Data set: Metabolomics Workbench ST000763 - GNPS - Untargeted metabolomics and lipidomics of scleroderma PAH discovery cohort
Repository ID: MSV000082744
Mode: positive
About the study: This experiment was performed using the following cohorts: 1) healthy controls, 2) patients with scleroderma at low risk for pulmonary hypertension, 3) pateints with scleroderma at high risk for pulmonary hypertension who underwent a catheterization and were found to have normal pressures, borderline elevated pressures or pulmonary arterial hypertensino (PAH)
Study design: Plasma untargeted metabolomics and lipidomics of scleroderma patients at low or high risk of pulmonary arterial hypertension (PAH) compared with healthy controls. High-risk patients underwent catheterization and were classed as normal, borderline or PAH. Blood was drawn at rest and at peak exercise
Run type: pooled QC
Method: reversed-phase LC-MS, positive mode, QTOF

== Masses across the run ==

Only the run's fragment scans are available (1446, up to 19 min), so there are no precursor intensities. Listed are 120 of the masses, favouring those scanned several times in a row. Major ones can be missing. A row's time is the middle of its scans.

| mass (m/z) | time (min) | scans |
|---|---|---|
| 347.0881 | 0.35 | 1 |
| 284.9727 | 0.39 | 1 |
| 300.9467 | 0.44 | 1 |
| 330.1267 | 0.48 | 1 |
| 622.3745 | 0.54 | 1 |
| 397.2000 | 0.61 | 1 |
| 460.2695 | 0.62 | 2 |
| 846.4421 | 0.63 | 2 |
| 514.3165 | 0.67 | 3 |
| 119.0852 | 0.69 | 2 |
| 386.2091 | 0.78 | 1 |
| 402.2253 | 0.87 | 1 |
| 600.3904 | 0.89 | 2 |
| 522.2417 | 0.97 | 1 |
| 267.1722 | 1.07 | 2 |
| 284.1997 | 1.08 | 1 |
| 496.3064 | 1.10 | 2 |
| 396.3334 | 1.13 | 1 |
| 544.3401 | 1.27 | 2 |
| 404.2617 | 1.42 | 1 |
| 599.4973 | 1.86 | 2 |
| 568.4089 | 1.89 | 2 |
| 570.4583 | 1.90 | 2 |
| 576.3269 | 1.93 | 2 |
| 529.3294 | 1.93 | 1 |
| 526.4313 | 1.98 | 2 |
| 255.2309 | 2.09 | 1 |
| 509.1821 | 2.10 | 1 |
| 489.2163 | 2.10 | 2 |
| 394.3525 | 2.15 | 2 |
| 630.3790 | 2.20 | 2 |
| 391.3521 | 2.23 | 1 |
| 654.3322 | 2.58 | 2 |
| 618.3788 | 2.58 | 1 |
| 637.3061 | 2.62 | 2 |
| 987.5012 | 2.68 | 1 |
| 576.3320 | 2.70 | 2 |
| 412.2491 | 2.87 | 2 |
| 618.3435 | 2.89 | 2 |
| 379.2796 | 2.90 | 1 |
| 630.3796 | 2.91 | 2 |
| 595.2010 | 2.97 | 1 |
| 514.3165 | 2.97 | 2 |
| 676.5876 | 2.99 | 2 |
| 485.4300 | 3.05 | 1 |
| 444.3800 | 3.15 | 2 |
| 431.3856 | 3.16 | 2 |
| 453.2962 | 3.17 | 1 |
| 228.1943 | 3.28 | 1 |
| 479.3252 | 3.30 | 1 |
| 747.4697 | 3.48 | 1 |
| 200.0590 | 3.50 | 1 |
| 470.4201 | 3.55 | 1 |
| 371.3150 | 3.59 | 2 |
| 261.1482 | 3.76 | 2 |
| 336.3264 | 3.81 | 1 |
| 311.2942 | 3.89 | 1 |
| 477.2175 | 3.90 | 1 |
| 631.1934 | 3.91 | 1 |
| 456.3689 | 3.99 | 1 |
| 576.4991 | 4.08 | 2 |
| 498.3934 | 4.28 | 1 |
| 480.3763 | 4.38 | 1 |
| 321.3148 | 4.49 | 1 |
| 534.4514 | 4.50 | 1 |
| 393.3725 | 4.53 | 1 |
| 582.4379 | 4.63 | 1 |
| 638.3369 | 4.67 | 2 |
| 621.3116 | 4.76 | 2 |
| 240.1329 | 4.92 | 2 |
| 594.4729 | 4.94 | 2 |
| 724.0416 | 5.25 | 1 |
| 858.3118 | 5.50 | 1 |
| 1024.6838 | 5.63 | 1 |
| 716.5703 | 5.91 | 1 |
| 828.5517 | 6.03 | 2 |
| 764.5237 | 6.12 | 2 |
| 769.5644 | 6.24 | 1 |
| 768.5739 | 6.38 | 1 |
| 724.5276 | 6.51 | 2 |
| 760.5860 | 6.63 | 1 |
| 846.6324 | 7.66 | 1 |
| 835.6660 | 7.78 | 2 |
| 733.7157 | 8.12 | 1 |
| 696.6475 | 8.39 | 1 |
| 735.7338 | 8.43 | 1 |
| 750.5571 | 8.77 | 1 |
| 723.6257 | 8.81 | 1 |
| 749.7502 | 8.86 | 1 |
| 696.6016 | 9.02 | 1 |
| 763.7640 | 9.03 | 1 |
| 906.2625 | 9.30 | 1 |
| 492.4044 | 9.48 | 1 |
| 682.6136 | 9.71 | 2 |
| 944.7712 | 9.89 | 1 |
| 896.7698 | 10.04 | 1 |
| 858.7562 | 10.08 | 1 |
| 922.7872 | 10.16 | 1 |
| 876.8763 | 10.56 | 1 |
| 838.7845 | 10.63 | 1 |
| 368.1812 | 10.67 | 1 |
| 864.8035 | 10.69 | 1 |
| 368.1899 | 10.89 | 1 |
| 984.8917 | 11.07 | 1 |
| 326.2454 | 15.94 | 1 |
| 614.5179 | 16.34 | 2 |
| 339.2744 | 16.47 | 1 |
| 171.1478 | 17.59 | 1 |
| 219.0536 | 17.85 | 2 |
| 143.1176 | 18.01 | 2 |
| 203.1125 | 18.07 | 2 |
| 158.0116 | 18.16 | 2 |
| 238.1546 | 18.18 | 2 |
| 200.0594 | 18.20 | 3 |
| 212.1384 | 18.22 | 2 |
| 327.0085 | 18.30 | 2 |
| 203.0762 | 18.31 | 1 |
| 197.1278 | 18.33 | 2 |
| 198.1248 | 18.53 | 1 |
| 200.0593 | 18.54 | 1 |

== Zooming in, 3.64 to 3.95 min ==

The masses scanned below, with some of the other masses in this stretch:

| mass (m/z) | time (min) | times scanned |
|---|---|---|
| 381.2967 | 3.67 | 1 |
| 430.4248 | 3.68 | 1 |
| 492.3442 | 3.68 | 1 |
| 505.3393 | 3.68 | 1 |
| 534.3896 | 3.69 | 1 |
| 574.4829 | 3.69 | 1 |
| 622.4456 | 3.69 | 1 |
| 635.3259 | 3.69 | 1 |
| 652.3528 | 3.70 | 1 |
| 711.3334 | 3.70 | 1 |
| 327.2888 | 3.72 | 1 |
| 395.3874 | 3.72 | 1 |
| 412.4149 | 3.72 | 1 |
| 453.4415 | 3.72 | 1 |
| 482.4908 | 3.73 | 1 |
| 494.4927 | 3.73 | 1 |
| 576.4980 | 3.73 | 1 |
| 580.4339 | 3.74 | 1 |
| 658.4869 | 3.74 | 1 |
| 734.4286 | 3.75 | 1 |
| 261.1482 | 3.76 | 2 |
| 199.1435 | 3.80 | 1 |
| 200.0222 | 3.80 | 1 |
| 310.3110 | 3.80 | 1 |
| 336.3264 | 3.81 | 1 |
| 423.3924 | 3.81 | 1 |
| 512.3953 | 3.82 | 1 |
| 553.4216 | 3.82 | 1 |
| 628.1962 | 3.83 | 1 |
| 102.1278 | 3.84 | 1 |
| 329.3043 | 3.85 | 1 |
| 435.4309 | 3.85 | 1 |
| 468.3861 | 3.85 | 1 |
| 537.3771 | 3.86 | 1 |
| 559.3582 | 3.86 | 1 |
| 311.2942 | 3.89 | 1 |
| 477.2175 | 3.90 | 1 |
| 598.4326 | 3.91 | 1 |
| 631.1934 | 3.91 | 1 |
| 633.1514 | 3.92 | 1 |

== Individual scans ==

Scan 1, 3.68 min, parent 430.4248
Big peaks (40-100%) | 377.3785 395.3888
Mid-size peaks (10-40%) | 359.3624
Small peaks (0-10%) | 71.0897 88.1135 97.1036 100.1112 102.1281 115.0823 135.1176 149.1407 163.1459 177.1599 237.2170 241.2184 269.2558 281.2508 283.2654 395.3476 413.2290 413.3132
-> Tentative composition C26H56NO3+. This scan alone may not settle the call. (p = 0.76)

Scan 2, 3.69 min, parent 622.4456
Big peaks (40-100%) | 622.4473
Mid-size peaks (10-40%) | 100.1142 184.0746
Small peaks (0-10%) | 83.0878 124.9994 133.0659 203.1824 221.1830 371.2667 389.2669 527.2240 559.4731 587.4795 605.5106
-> Level 3: PC 24:0 | C32H64NO8P | [M+H]+.

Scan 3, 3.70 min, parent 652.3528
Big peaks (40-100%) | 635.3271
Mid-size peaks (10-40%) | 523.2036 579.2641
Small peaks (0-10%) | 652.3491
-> Peaks explained: 635.3271 C34H53O7P2+, 579.2641 C30H45O7P2+, 523.2036 C26H37O7P2+. Tentative composition C34H56NO7P2+. (p = 0.57)

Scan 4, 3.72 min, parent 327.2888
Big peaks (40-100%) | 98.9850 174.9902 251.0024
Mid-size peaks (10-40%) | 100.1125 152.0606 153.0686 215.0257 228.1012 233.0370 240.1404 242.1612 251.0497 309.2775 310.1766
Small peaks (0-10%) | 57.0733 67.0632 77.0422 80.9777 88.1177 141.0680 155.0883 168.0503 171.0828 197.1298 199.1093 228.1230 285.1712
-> Losses from the precursor: H2O to 309.2775. Small ions: 100.1125 C6H14N+.

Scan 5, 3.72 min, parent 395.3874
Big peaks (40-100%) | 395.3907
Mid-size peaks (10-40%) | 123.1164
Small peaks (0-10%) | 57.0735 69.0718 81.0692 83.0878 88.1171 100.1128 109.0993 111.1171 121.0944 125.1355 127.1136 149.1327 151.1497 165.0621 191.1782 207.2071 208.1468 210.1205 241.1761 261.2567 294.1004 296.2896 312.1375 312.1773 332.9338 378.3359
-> Fragment formulas: 149.1327 C11H17+, 123.1164 C9H15+, 111.1171 C8H15+, 81.0692 C6H9+. The ion is C26H51O2+.

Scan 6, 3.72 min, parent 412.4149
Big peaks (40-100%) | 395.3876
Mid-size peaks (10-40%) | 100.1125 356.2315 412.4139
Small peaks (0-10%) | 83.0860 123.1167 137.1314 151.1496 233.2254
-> Ion C26H54NO2+, likely [M+H]+ of C26H53NO2; structure open. (p = 0.70).
Candidates for C26H53NO2 [M+H]+, with the chance of each: N-(1-hydroxyhexan-2-yl)icosanamide, CCCCCCCCCCCCCCCCCCCC(=O)NC(CO)CCCC: 11%; 2-aminoethyl tetracosanoate, CCCCCCCCCCCCCCCCCCCCCCCC(=O)OCCN: 4%; CCCCCCCCCCCCCCCCCCCC(=O)NCCCCCCO (in silico): 4%; other: 81%

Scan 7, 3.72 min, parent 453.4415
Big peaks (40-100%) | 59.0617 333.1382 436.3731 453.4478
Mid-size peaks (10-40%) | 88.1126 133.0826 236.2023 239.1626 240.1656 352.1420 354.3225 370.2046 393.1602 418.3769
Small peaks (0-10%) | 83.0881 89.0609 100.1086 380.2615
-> The ion is C28H57N2O2+. Another ion of the same compound would help confirm this.

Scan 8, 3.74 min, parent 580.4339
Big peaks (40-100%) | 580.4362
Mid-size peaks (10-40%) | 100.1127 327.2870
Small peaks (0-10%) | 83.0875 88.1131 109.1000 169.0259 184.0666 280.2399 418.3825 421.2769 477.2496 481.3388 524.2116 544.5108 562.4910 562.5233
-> Tentative composition C30H63NO7P+. This scan alone may not settle the call.

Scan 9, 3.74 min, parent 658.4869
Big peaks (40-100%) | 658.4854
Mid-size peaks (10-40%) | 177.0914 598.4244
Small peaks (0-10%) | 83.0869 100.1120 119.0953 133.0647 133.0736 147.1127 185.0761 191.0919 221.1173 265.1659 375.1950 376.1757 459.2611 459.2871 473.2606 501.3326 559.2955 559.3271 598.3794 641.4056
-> Small ions: 147.1127 C6H15N2O2+, 100.1120 C6H14N+.

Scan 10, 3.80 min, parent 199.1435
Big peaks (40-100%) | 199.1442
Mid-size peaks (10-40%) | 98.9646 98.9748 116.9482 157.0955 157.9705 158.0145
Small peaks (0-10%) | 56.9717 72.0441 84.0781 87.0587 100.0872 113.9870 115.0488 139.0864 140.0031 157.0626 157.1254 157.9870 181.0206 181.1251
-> Losses from the precursor: C3H6 to 157.0955. Small ions: 72.0441 C3H6NO+.

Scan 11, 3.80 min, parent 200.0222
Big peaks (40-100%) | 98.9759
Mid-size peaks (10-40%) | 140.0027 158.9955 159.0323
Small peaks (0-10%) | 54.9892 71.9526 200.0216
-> Likely calcium adduct ion: CaC6H10NO4+. (p = 0.80)

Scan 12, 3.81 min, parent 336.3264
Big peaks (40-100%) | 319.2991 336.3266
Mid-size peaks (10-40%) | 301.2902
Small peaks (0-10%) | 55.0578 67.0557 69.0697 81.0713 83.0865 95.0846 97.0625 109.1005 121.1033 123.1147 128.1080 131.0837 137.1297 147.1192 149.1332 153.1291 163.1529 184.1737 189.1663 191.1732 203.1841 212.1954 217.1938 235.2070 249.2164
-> Tentative composition C22H42NO+. This scan alone may not settle the call. (p = 0.88)

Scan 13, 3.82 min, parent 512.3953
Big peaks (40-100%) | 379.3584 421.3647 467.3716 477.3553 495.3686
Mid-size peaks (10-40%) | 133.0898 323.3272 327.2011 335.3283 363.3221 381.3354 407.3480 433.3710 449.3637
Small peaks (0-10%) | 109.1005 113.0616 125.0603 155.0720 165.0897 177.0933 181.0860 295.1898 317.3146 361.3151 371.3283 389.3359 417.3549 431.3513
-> Losses from the precursor: NH3 to 495.3686, CH3NO to 467.3716. Small ions: 125.0603 C7H9O2+.

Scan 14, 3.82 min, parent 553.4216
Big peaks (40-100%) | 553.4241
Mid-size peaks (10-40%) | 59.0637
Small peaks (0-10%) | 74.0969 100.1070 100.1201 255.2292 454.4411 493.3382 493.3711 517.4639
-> Tentative composition C31H57N2O6+. Another ion of the same compound would help confirm this.

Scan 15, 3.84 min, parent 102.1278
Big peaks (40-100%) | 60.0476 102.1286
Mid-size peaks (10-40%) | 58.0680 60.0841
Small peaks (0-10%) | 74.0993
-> Tentative composition C6H16N+.

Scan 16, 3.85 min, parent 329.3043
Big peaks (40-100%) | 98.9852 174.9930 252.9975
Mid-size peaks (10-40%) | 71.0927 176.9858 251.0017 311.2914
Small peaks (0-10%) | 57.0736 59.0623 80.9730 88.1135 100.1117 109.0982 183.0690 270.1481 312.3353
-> Ion C20H41O3+, likely [M+H]+ of C20H40O3; structure open. Much of the strong signal is not assigned to this ion.

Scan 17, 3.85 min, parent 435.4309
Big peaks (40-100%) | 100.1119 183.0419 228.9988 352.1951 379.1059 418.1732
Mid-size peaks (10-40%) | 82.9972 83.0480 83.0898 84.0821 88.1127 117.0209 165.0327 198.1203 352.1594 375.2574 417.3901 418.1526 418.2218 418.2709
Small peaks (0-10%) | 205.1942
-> Tentative composition C28H55N2O+. This scan alone may not settle the call.

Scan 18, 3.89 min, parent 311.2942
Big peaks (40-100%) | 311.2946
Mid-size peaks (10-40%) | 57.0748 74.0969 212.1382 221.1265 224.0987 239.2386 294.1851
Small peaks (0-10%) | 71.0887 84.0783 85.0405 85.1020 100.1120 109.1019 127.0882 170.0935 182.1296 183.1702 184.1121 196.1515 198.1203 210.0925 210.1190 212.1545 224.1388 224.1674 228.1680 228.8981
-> Fragments: 109.1019 C8H13+, 85.1020 C6H13+. Tentative composition C20H39O2+.

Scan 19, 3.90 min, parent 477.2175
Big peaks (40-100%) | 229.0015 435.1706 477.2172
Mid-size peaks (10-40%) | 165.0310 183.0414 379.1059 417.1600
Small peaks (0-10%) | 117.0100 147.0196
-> Fragment formulas: 435.1706 C19H33O7P2+, 379.1059 C15H25O7P2+, 229.0015 C5H11O6P2+, 165.0310 C5H10O4P+. Tentative composition C22H39O7P2+. (p = 0.74) Likely class: Benzene and substituted derivatives.

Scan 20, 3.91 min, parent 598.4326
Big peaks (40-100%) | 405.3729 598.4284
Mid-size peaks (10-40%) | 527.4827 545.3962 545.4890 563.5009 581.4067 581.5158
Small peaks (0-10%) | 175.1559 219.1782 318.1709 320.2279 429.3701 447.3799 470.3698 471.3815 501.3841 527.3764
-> Ion C33H60NO8+, likely [M+NH4]+ of C33H56O8; structure open. This scan alone may not settle the call. (p = 0.88).
Candidates for C33H56O8 [M+NH4]+, with the chance of each: CCCCCCCCCCCCCCCCCCCCCc1cc(O)cc(OC2OC(C(=O)O)C(O)C(O)C2O)c1 (in silico): 17%; other: 83%

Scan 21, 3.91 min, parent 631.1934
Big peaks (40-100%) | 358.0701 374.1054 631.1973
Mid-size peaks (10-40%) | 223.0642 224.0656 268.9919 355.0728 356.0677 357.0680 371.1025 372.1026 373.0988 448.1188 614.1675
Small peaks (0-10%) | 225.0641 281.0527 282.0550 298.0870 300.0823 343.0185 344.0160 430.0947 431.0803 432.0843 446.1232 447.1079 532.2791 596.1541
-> Tentative formulas, best first: C21H35N4O18+, score 0.35. Losses from the precursor: NH3 to 614.1675, H2O + NH3 to 596.1541.

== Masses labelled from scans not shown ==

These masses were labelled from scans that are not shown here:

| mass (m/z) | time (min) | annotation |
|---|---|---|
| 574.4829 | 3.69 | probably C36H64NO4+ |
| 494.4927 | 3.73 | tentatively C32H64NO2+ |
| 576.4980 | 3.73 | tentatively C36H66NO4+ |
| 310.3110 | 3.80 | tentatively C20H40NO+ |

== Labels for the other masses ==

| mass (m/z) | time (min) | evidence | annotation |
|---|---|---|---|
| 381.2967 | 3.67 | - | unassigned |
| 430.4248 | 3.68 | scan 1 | tentatively C26H56NO3+ |
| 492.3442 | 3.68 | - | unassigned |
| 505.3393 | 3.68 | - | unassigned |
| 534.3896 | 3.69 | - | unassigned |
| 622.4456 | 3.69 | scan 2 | PC 24:0, C32H64NO8P [M+H]+ |
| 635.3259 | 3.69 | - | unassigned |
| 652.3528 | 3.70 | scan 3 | tentatively C34H56NO7P2+ |
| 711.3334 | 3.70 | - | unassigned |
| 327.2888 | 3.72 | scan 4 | unassigned |
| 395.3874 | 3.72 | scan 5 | probably C26H51O2+ |
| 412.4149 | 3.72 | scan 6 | probably C26H53NO2 [M+H]+ |
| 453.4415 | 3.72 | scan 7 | probably C28H57N2O2+ |
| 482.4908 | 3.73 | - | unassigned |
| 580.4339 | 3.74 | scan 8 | tentatively C30H63NO7P+ |
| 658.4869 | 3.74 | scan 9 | unassigned |
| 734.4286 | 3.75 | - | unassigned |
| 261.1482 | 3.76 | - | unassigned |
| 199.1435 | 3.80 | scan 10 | unassigned |
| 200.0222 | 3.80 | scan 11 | probably a calcium adduct ion |
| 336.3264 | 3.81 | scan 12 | tentatively C22H42NO+ |
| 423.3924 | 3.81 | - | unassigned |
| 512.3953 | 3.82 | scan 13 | unassigned |
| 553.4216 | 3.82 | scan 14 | tentatively C31H57N2O6+ |
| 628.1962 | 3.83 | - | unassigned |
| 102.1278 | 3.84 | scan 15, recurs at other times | tentatively C6H16N+ (perhaps background, or a peak's tail) |
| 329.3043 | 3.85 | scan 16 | probably C20H40O3 [M+H]+ (the spectrum may be mixed) |
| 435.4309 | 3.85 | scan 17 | tentatively C28H55N2O+ |
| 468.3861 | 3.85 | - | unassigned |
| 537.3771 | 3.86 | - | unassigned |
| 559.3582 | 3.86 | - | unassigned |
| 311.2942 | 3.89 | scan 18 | tentatively C20H39O2+ |
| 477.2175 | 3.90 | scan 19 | tentatively C22H39O7P2+ |
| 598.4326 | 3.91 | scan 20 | probably C33H56O8 [M+NH4]+ |
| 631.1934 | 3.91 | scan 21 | unassigned |
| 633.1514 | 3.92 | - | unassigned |